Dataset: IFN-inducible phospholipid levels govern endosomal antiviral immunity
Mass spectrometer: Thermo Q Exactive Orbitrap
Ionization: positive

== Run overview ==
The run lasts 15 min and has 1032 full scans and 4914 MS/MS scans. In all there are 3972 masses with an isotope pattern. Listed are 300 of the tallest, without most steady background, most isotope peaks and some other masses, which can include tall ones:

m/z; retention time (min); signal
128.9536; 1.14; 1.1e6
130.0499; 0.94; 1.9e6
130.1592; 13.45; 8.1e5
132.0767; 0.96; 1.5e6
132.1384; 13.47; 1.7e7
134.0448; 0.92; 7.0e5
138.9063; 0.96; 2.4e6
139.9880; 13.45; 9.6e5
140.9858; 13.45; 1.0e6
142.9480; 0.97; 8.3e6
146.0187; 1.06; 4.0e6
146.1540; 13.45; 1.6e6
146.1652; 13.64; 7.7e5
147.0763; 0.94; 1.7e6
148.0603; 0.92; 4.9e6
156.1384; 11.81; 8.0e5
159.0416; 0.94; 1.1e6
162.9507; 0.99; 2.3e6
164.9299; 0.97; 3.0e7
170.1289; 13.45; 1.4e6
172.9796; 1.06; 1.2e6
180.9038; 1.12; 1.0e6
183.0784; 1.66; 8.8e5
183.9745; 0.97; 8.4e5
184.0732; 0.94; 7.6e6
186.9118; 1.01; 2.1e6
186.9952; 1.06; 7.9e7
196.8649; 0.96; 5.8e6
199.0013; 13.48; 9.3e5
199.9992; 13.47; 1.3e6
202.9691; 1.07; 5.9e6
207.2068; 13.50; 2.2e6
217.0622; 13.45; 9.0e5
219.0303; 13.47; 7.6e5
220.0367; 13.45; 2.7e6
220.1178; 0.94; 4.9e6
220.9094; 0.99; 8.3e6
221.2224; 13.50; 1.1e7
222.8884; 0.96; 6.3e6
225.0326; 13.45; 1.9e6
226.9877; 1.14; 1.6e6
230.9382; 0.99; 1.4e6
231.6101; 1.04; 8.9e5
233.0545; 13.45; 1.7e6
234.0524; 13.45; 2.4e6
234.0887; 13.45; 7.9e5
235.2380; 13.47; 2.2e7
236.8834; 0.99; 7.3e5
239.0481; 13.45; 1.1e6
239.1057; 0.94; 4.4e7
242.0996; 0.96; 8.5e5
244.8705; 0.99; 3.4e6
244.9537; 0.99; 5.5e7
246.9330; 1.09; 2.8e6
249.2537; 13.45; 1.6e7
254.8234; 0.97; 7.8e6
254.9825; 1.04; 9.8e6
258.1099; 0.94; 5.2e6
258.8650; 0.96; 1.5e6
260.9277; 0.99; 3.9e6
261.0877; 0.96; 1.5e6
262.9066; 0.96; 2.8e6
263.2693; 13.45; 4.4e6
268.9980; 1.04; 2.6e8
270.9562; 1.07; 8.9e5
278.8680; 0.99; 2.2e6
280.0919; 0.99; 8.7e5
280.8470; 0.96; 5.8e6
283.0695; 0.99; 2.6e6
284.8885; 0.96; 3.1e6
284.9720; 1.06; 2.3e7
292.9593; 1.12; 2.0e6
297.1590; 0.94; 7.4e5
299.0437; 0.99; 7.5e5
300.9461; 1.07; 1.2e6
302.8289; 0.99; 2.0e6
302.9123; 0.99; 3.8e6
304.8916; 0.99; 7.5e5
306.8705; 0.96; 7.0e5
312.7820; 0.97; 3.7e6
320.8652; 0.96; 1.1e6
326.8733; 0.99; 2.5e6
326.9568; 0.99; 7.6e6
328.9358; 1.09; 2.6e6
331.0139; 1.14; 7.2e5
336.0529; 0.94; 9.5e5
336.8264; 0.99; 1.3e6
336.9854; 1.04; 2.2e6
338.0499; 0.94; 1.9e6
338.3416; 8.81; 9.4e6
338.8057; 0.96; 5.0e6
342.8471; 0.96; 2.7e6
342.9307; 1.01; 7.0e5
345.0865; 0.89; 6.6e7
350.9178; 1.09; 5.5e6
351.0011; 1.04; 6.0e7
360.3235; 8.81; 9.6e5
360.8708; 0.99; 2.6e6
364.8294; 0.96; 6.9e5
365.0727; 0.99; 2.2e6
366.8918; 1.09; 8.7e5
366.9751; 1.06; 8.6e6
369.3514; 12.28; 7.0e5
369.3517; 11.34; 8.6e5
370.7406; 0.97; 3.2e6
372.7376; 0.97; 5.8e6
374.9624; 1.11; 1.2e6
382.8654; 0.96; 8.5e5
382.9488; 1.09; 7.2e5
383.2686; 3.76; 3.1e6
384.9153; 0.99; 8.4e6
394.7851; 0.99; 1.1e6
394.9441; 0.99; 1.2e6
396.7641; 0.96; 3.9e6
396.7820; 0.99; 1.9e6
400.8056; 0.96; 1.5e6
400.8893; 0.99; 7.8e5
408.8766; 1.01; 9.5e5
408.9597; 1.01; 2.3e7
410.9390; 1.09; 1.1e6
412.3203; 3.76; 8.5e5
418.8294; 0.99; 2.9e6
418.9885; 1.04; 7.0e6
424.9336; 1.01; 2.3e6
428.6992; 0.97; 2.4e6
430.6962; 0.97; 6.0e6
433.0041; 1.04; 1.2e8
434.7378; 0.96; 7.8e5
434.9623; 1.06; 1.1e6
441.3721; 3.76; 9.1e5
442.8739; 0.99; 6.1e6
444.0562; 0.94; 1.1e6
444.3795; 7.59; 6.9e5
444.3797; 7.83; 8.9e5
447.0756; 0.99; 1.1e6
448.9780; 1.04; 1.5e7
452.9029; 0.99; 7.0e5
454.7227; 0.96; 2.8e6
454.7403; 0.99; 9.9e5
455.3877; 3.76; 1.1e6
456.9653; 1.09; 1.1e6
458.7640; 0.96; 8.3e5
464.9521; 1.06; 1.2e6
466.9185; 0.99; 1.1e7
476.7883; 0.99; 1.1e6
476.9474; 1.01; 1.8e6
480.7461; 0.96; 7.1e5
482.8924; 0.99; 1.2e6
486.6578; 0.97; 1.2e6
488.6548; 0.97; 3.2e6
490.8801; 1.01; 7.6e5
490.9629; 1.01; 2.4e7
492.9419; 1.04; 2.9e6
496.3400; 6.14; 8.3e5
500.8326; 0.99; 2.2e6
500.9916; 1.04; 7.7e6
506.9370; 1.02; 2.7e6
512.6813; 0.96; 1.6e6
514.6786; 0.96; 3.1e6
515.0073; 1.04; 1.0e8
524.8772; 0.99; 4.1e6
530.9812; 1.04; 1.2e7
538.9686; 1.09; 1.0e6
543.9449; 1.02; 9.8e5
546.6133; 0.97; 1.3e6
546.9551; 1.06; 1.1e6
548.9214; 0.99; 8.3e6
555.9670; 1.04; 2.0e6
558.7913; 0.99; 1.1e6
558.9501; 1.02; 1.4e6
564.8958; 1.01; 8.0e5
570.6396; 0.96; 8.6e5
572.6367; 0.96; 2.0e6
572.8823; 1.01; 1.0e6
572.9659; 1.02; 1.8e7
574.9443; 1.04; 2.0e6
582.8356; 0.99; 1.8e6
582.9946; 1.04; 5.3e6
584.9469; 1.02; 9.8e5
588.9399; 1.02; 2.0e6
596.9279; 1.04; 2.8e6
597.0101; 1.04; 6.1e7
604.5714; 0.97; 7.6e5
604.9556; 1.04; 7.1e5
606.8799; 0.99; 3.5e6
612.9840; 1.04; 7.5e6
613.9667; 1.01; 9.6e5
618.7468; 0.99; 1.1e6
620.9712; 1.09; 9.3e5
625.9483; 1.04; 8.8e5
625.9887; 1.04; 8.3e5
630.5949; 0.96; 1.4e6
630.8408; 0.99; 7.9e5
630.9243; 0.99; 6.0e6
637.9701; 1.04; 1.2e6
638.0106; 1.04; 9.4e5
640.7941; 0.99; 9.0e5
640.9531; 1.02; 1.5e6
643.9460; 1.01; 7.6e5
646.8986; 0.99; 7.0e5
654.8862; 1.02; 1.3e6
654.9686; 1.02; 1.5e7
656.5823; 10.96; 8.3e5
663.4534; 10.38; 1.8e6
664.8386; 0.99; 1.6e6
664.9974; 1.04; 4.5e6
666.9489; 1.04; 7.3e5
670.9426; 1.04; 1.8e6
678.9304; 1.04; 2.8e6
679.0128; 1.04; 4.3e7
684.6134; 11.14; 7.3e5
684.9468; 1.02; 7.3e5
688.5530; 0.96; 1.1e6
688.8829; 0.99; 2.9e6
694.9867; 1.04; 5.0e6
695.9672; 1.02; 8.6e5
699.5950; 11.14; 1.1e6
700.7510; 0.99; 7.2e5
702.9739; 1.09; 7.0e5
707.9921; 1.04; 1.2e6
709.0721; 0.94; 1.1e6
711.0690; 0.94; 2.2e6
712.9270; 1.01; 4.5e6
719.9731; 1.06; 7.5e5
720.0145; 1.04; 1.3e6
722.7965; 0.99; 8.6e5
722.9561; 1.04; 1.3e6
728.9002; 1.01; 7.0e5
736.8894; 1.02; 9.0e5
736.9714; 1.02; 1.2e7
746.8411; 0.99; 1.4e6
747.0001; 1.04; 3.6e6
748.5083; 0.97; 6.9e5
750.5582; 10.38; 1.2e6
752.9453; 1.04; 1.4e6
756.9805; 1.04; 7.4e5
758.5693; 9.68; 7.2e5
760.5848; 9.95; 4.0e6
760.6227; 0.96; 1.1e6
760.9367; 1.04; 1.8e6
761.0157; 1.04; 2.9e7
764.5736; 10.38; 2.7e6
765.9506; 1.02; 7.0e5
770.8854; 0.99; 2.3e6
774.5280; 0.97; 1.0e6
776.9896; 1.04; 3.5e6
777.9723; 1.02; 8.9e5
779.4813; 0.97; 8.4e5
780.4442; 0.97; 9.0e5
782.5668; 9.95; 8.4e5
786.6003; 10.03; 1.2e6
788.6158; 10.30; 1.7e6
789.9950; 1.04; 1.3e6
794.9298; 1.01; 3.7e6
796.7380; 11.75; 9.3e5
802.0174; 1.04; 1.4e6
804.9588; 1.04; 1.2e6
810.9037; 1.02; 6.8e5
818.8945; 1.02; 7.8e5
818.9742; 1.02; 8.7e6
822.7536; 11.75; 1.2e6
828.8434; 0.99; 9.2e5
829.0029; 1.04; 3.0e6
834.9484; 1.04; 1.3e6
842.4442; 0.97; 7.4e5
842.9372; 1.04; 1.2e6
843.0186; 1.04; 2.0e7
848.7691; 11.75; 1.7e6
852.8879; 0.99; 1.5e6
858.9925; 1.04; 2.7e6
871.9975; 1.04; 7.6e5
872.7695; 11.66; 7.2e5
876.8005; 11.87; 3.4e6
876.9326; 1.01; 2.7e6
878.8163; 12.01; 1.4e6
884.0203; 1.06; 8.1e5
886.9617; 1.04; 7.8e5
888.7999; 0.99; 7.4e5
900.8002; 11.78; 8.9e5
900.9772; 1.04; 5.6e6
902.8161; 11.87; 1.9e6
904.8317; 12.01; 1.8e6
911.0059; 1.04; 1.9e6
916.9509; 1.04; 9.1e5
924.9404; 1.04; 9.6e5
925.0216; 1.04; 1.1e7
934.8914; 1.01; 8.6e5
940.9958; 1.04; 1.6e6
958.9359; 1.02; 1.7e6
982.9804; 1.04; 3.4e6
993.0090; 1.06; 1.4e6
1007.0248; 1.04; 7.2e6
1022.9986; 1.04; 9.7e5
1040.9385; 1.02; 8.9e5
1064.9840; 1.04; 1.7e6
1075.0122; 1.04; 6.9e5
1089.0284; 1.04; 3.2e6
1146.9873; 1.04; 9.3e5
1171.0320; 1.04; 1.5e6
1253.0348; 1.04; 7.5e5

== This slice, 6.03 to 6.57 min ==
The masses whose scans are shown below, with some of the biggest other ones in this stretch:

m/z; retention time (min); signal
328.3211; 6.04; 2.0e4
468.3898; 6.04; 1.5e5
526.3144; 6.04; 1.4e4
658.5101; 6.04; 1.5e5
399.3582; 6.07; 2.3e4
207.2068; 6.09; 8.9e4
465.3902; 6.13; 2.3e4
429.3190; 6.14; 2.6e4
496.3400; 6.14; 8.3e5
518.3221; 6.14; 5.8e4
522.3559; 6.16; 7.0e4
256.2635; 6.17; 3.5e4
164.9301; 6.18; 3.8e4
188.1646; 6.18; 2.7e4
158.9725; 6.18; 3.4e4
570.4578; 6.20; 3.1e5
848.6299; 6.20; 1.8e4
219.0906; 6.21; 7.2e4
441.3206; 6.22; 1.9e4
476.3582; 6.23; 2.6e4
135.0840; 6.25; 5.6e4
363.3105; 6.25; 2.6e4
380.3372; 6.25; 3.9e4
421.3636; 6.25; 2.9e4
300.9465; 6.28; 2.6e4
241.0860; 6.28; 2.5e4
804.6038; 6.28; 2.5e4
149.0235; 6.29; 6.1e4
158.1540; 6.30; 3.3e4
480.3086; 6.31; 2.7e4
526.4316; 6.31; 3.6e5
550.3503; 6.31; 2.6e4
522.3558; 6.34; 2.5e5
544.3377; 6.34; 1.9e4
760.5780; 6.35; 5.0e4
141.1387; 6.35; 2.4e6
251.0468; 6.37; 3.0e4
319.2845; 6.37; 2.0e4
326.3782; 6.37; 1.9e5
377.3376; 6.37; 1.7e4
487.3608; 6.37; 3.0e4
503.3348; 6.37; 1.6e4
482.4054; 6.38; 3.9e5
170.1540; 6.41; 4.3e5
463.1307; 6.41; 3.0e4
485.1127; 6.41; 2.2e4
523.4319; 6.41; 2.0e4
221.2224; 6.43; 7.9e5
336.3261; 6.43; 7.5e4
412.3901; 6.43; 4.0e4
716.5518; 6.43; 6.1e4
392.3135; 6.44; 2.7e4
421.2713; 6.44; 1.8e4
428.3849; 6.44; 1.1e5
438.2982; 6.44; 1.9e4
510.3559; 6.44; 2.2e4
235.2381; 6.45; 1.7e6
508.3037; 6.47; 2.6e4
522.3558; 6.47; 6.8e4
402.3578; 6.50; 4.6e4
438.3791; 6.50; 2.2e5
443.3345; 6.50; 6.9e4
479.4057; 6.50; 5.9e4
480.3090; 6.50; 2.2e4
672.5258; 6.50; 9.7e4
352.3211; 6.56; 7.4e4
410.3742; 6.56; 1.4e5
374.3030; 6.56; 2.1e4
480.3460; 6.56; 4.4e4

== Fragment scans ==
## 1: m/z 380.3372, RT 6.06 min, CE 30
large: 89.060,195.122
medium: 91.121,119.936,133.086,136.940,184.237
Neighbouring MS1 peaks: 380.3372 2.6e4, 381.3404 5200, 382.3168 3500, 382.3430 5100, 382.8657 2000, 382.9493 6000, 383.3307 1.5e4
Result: [M+NH4]+ of C20H42O5; probably 3,6,9,12-Tetraoxatetracosan-1-ol, CCCCCCCCCCCCOCCOCCOCCOCCO or a near isomer. Estimated probability 0.77. Class: Organooxygen compounds.
Peaks:
195.122 C8H19O5+ (C12H27N lost)

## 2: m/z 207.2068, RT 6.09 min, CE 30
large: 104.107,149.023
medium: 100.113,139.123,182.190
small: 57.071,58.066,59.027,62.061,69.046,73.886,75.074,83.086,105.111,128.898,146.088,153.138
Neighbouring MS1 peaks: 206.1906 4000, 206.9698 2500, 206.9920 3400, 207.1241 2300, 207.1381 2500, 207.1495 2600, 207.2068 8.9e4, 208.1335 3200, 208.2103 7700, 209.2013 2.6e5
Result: Possibly a dimer of the ion at 104.107. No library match. No formula scored well. By mass alone: 104.107 C5H14NO+.

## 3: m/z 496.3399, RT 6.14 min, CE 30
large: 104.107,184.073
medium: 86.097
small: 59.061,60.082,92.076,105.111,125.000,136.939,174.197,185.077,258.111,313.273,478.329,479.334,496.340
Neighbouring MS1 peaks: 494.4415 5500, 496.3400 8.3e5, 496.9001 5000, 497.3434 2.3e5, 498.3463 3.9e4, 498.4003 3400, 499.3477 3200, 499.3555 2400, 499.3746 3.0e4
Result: lysophosphatidylcholine; LPC 16:0; C24H50NO7P; [M+H]+. Branching and the place of the chain on the backbone are not determined.
Peaks:
496.340 C24H51NO7P+ (precursor)
478.329 C24H49NO6P+ (H2O lost)
184.073 C5H15NO4P+
104.107 C5H14NO+
86.097 C5H12N+

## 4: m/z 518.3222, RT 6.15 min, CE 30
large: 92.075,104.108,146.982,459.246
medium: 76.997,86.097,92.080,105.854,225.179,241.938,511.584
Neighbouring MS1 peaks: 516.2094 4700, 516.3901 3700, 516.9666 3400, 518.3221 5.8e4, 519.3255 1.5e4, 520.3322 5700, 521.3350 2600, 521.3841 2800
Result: Comes out with scan 3, and the two masses fit one molecule, C24H50NO7P, as [M+H]+ there and [M+Na]+ here. A weak lead: LPC 16:0, C24H50NO7P, [M+Na]+. Estimated probability 0.61.
Peaks:
146.982 C2H5NaO4P+
104.108 C5H14NO+
86.097 C5H12N+

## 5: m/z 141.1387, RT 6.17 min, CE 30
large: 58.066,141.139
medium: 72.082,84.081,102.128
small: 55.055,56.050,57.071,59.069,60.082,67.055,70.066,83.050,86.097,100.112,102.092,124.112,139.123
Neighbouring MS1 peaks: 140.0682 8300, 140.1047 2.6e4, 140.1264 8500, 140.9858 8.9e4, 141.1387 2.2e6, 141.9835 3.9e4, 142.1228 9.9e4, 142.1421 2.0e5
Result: C8H17N2+; most likely C8H16N2 as [M+H]+. No structure assigned. Estimated probability 0.72.
Peaks:
141.139 C8H17N2+ (precursor)
102.128 C6H16N+ (C2HN lost)
86.097 C5H12N+ (C3H5N lost)
84.081 C5H10N+ (C3H7N lost)
72.082 C4H10N+ (C4H7N lost)
70.066 C4H8N+ (C4H9N lost)
60.082 C3H10N+ (C5H7N lost)
58.066 C3H8N+ (C5H9N lost)
57.071 C4H9+ (C4H8N2 lost)
56.050 C3H6N+ (C5H11N lost)

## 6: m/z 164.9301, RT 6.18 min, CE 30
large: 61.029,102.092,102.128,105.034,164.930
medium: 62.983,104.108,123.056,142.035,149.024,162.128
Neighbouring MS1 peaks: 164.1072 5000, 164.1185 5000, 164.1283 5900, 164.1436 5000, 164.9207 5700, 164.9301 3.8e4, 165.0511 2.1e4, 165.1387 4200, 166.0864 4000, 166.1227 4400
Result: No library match. No formula scored well. The spectrum may be mixed.

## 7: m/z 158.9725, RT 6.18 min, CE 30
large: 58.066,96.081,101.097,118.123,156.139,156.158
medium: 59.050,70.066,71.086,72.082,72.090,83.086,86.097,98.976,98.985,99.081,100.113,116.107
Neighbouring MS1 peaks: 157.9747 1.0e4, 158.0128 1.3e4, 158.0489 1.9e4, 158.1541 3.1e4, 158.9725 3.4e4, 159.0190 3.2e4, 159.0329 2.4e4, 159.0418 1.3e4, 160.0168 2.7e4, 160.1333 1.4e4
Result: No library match. No formula scored well. The spectrum may be mixed.

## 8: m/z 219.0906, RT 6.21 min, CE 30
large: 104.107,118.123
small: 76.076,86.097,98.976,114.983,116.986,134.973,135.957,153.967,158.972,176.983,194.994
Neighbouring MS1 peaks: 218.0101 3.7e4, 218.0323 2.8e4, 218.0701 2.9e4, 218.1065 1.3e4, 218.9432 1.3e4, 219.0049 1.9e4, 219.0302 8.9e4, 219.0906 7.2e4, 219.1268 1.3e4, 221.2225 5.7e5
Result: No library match. No formula scored well. By mass alone: 118.123 C6H16NO+, 104.107 C5H14NO+. The spectrum may be mixed.

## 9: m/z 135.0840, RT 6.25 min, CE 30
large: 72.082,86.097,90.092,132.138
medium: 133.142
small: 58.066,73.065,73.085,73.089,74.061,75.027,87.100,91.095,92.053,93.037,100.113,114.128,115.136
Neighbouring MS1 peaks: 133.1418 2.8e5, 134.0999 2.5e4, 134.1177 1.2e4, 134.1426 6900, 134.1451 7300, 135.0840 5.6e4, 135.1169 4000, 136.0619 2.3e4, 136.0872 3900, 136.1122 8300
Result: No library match. No formula scored well. By mass alone: 72.082 C4H10N+.

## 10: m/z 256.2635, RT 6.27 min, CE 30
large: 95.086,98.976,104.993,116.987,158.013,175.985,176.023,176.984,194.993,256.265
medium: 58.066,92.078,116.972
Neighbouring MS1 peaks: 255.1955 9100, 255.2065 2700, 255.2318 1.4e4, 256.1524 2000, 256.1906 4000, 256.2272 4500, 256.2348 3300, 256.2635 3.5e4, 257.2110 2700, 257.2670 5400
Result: The ion is C16H34NO+. This ion alone may not settle the call. Some main peaks are unassigned, so the spectrum may be mixed.

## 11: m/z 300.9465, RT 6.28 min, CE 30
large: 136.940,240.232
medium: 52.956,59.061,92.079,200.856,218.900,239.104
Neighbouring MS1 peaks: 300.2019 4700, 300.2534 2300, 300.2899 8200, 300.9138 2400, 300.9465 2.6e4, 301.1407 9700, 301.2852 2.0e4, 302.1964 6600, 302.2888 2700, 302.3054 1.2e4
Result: Probably not a sample metabolite as such: salt cluster ion, C4H9O8PNa2K+. This scan alone may not settle the call. Estimated probability 0.81. The spectrum may be mixed.

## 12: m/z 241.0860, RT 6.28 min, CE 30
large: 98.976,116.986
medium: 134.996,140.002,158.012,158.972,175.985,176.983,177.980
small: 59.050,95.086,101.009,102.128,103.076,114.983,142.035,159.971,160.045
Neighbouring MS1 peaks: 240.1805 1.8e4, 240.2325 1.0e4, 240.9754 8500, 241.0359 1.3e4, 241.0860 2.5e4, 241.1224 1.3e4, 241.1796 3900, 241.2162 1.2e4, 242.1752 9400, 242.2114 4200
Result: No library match. No formula scored well. By mass alone: 103.076 C5H11O2+, 102.128 C6H16N+. The spectrum may be mixed.

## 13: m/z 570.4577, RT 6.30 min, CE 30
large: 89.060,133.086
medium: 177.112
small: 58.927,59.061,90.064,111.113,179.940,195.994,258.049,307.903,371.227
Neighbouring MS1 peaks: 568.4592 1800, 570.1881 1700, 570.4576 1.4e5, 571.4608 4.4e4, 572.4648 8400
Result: C29H64NO9+; most likely C29H60O9 as [M+NH4]+. No structure assigned. Estimated probability 0.93. Class: Organooxygen compounds.
Ranked candidates for C29H60O9 [M+NH4]+:
CCCCCCCCCCCC(C)OCCOCCOCCOCCOCCOCCOCCOCCO 26%
CCCCCCCCCCCCCOCCOCCOCCOCCOCCOCCOCCOCCO 14%
CCCCCCCCCCC(CC)OCCOCCOCCOCCOCCOCCOCCOCCO (in silico) 4%
CCCCCCC(CCCCCC)OCCOCCOCCOCCOCCOCCOCCOCCO (in silico) 3%
none of these 53%
Peaks:
177.112 C8H17O4+
133.086 C6H13O3+
89.060 C4H9O2+

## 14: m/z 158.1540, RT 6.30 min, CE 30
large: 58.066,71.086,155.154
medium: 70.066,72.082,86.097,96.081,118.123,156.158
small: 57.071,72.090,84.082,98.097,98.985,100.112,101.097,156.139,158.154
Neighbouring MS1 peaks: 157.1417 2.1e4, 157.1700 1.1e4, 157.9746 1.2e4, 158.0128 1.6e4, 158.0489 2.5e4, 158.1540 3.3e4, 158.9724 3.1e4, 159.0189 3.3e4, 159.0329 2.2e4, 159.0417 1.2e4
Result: C9H20NO+; most likely C9H19NO as [M+H]+. No structure assigned. Estimated probability 0.76. The spectrum may be mixed.
Peaks:
158.154 C9H20NO+ (precursor)
118.123 C6H16NO+ (C3H4 lost)
100.112 C6H14N+ (C3H6O lost)
98.097 C6H12N+ (C3H8O lost)
96.081 C6H10N+
86.097 C5H12N+ (C4H8O lost)
72.082 C4H10N+ (C5H10O lost)
71.086 C5H11+ (C4H9NO lost)
70.066 C4H8N+ (C5H12O lost)
58.066 C3H8N+ (C6H12O lost)

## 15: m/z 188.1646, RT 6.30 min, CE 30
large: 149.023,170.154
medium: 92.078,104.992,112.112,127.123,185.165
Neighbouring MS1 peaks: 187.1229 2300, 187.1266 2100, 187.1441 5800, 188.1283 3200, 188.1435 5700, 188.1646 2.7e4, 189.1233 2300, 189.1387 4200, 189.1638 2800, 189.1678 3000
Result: The ion is C10H22NO2+. Some main peaks are unassigned, so the spectrum may be mixed.

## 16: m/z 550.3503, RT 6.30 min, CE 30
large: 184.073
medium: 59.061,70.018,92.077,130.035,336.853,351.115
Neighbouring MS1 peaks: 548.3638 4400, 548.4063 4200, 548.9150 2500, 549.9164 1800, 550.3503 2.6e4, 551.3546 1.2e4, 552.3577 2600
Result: A weak lead: PC 19:1, C27H52NO8P, [M+H]+. Estimated probability 0.57.
Peaks:
184.073 C5H15NO4P+

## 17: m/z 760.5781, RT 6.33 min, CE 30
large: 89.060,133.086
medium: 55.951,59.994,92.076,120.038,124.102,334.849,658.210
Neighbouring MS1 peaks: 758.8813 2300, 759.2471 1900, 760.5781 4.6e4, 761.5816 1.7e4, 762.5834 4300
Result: C38H82NO13+; most likely C38H78O13 as [M+NH4]+. No structure assigned. Estimated probability 0.74.
Ranked candidates for C38H78O13 [M+NH4]+:
CCCCCCCCCCCCCCOCCOCCOCCOCCOCCOCCOCCOCCOCCOCCOCCOCCO 20%
CCCCCCCCOCCOCCOCCOCCOCCOCCOCCOCCOCCOCCOCCOCCOCCCCCC 5%
CCCCCCCOCCOCCOCCOCCOCCOCCOCCOCCOCCOCCOCCOCCOCCCCCCC 5%
CCCCCCCCCCOCCOCCOCCOCCOCCOCCOCCOCCOCCOCCOCCOCCOCCCC 4%
none of these 66%
Peaks:
133.086 C6H13O3+
89.060 C4H9O2+

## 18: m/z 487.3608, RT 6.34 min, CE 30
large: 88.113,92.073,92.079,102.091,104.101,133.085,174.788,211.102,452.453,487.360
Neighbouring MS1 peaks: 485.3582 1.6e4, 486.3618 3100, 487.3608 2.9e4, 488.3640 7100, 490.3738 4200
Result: The ion is C25H52NaO7+. This ion alone may not settle the call. Some main peaks are unassigned, so the spectrum may be mixed.

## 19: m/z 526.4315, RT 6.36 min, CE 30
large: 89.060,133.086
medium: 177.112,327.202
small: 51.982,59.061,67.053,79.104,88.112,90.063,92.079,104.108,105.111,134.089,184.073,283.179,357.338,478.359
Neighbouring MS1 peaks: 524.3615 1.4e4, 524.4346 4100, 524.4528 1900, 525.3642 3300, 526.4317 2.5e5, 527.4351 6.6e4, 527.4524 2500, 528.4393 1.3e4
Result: C27H60NO8+; most likely C27H56O8 as [M+NH4]+. No structure assigned. Estimated probability 0.95. Class: Organooxygen compounds.
Ranked candidates for C27H56O8 [M+NH4]+:
CCCCCCCCCCCCCOCCOCCOCCOCCOCCOCCOCCO 19%
CCCCCCCCCCCC(C)OCCOCCOCCOCCOCCOCCOCCO (in silico) 10%
none of these 71%
Peaks:
327.202 C14H31O8+ (C13H29N lost)

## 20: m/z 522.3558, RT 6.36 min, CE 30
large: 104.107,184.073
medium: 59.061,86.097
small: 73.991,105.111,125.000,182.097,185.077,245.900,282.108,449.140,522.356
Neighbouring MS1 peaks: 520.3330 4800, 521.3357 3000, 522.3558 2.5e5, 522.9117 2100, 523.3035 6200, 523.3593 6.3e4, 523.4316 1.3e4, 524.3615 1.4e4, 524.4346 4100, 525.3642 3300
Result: LPC 18:1, C26H52NO7P, [M+H]+; lysophosphatidylcholine by its class-specific fragments.
Peaks:
522.356 C26H53NO7P+ (precursor)
184.073 C5H15NO4P+
125.000 C2H6O4P+
104.107 C5H14NO+
86.097 C5H12N+

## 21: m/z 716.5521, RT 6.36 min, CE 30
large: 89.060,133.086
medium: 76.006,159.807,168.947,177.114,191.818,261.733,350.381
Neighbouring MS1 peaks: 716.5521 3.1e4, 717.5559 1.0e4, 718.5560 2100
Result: C36H78NO12+; most likely C36H74O12 as [M+NH4]+. No structure assigned.

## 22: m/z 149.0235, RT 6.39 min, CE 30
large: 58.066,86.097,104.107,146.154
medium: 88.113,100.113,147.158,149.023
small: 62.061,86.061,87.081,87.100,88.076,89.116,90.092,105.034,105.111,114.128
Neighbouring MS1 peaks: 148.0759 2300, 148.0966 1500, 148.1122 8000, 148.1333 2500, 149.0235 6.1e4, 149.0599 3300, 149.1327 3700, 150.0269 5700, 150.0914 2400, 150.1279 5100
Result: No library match. No formula scored well.

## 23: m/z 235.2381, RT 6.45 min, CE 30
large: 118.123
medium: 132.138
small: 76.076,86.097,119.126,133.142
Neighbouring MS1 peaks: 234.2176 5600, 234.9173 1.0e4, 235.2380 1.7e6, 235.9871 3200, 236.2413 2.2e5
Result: Possibly a dimer of the ion at 118.123. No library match. No formula scored well. By mass alone: 132.138 C7H18NO+, 118.123 C6H16NO+.

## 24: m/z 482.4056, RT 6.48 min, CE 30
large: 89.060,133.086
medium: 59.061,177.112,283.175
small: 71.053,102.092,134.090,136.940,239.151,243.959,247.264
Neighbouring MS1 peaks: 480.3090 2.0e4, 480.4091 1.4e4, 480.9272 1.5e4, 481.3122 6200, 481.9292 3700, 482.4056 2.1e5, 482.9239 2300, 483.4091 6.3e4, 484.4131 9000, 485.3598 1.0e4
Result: Elutes with scan 18, and together they fit one molecule, C25H52O7, as [M+Na]+ there and [M+NH4]+ here. That would make the ion C25H56NO7+.
Ranked candidates for C25H52O7 [M+NH4]+:
CCCCCCCCCCCCCOCCOCCOCCOCCOCCOCCO 28%
CCCCCCCCCCCC(C)OCCOCCOCCOCCOCCOCCO (in silico) 6%
none of these 66%

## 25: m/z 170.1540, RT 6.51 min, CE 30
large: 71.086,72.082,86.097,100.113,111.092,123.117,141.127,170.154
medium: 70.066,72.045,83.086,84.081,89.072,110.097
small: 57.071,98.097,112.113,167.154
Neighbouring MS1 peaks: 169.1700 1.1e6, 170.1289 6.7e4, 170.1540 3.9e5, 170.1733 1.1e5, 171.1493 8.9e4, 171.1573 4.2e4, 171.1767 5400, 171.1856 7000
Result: C10H20NO+; most likely C10H19NO as [M+H]+. No structure assigned. Estimated probability 0.84.
Peaks:
170.154 C10H20NO+ (precursor)
141.127 C9H17O+ (CH3N lost)
123.117 C9H15+ (CH5NO lost)
112.113 C7H14N+ (C3H6O lost)
110.097 C7H12N+ (C3H8O lost)
100.113 C6H14N+ (C4H6O lost)
98.097 C6H12N+ (C4H8O lost)
86.097 C5H12N+ (C5H8O lost)
84.081 C5H10N+ (C5H10O lost)
83.086 C6H11+ (C4H9NO lost)
72.082 C4H10N+ (C6H10O lost)
72.045 C3H6NO+ (C7H14 lost)
71.086 C5H11+ (C5H9NO lost)
70.066 C4H8N+ (C6H12O lost)
57.071 C4H9+ (C6H11NO lost)

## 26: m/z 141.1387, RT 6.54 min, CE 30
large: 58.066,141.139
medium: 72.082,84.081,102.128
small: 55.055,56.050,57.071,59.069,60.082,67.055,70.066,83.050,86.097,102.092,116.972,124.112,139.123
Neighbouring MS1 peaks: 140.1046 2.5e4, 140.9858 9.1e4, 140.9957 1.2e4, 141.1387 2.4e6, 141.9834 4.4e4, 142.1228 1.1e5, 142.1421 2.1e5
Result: C8H17N2+; most likely C8H16N2 as [M+H]+. No structure assigned. Estimated probability 0.72.
Peaks:
141.139 C8H17N2+ (precursor)
102.128 C6H16N+ (C2HN lost)
86.097 C5H12N+ (C3H5N lost)
84.081 C5H10N+ (C3H7N lost)
72.082 C4H10N+ (C4H7N lost)
70.066 C4H8N+ (C4H9N lost)
60.082 C3H10N+ (C5H7N lost)
58.066 C3H8N+ (C5H9N lost)
57.071 C4H9+ (C4H8N2 lost)
56.050 C3H6N+ (C5H11N lost)

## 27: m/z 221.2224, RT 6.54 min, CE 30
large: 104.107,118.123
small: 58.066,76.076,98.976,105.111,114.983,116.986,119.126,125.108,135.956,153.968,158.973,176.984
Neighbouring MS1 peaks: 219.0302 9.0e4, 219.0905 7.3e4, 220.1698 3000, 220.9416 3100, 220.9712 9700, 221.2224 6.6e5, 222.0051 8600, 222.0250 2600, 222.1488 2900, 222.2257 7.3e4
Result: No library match. No formula scored well. By mass alone: 118.123 C6H16NO+, 104.107 C5H14NO+.

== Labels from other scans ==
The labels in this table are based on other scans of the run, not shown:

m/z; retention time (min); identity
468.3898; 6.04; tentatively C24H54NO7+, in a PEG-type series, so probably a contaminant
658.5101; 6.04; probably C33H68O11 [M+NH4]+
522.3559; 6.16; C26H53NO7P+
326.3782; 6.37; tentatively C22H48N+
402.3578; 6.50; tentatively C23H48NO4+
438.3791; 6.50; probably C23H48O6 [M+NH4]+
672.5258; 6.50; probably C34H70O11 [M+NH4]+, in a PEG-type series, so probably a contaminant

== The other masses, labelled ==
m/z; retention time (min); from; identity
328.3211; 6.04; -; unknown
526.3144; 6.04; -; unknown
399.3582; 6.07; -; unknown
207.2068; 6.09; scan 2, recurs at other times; unknown (perhaps background, or a peak's tail)
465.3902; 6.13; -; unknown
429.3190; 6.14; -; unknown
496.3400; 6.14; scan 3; LPC 16:0, C24H50NO7P [M+H]+
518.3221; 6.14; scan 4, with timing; probably [M+Na]+ of the molecule that gives 496.3400 (LPC 16:0)
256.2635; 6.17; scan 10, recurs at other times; probably C16H34NO+ (the spectrum may be mixed) (perhaps background, or a peak's tail)
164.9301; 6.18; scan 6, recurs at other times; unknown (perhaps background, or a peak's tail)
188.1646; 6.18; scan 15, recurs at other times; probably C10H22NO2+ (the spectrum may be mixed) (perhaps background, or a peak's tail)
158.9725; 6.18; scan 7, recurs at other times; unknown (perhaps background, or a peak's tail)
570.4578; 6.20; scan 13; probably C29H60O9 [M+NH4]+
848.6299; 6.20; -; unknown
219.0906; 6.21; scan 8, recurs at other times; unknown (perhaps background, or a peak's tail)
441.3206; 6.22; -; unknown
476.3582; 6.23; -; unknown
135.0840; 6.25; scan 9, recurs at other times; unknown (perhaps background, or a peak's tail)
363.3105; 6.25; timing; probably [M+H]+ of the molecule that gives 380.3372 (likely 3,6,9,12-Tetraoxatetracosan-1-ol or an isomer), usually a lab contaminant
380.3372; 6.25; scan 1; likely 3,6,9,12-Tetraoxatetracosan-1-ol or an isomer, C20H42O5 [M+NH4]+, usually a lab contaminant
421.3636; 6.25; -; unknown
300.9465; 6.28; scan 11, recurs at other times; probably a salt cluster ion (perhaps background, or a peak's tail)
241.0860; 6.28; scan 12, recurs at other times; unknown (perhaps background, or a peak's tail)
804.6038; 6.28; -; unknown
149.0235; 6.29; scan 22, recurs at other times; unknown (perhaps background, or a peak's tail)
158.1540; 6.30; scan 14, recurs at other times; probably C9H19NO [M+H]+ (the spectrum may be mixed) (perhaps background, or a peak's tail)
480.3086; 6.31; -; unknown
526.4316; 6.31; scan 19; probably C27H56O8 [M+NH4]+
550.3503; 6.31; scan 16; tentatively PC 19:1, C27H52NO8P [M+H]+
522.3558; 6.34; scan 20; LPC 18:1, C26H52NO7P [M+H]+
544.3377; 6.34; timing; probably [M+Na]+ of the molecule that gives 522.3558 (LPC 18:1)
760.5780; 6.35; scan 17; probably C38H78O13 [M+NH4]+
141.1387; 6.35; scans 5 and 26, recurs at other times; probably C8H16N2 [M+H]+ (perhaps background, or a peak's tail)
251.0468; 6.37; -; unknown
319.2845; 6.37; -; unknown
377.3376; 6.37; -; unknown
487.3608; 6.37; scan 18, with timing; probably [M+Na]+ of the molecule that gives 482.4054 (C25H52O7)
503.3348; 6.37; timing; probably [M+K]+ of the molecule that gives 482.4054 (C25H52O7)
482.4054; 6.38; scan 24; probably C25H52O7 [M+NH4]+
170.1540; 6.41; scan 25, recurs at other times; probably C10H19NO [M+H]+ (perhaps background, or a peak's tail)
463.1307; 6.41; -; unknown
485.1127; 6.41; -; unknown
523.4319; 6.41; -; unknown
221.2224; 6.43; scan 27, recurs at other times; unknown (perhaps background, or a peak's tail)
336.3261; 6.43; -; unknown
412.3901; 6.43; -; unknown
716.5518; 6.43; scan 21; probably C36H74O12 [M+NH4]+
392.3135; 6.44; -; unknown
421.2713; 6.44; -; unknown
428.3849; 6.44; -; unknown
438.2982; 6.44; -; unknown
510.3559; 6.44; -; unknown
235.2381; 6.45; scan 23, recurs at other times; unknown (perhaps background, or a peak's tail)
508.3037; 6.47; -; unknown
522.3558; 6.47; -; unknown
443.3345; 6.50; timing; probably [M+Na]+ of the molecule that gives 438.3791 (C23H48O6)
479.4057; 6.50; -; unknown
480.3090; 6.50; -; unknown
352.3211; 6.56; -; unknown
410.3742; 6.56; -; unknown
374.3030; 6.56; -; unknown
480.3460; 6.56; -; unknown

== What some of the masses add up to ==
- At 6.14 min, 2 masses probably come from one molecule, LPC 16:0 (C24H50NO7P): 496.3400 [M+H]+ and 518.3221 [M+Na]+.
- At 6.25 min, 2 masses probably come from one molecule, likely 3,6,9,12-Tetraoxatetracosan-1-ol or an isomer (C20H42O5), usually a lab contaminant: 380.3372 [M+NH4]+ and 363.3105 [M+H]+.
- At 6.34 min, 2 masses probably come from one molecule, LPC 18:1 (C26H52NO7P): 522.3558 [M+H]+ and 544.3377 [M+Na]+.
- At 6.38 min, 3 masses probably come from one molecule, C25H52O7: 482.4054 [M+NH4]+, 487.3608 [M+Na]+ and 503.3348 [M+K]+.
- At 6.50 min, 2 masses probably come from one molecule, C23H48O6: 438.3791 [M+NH4]+ and 443.3345 [M+Na]+.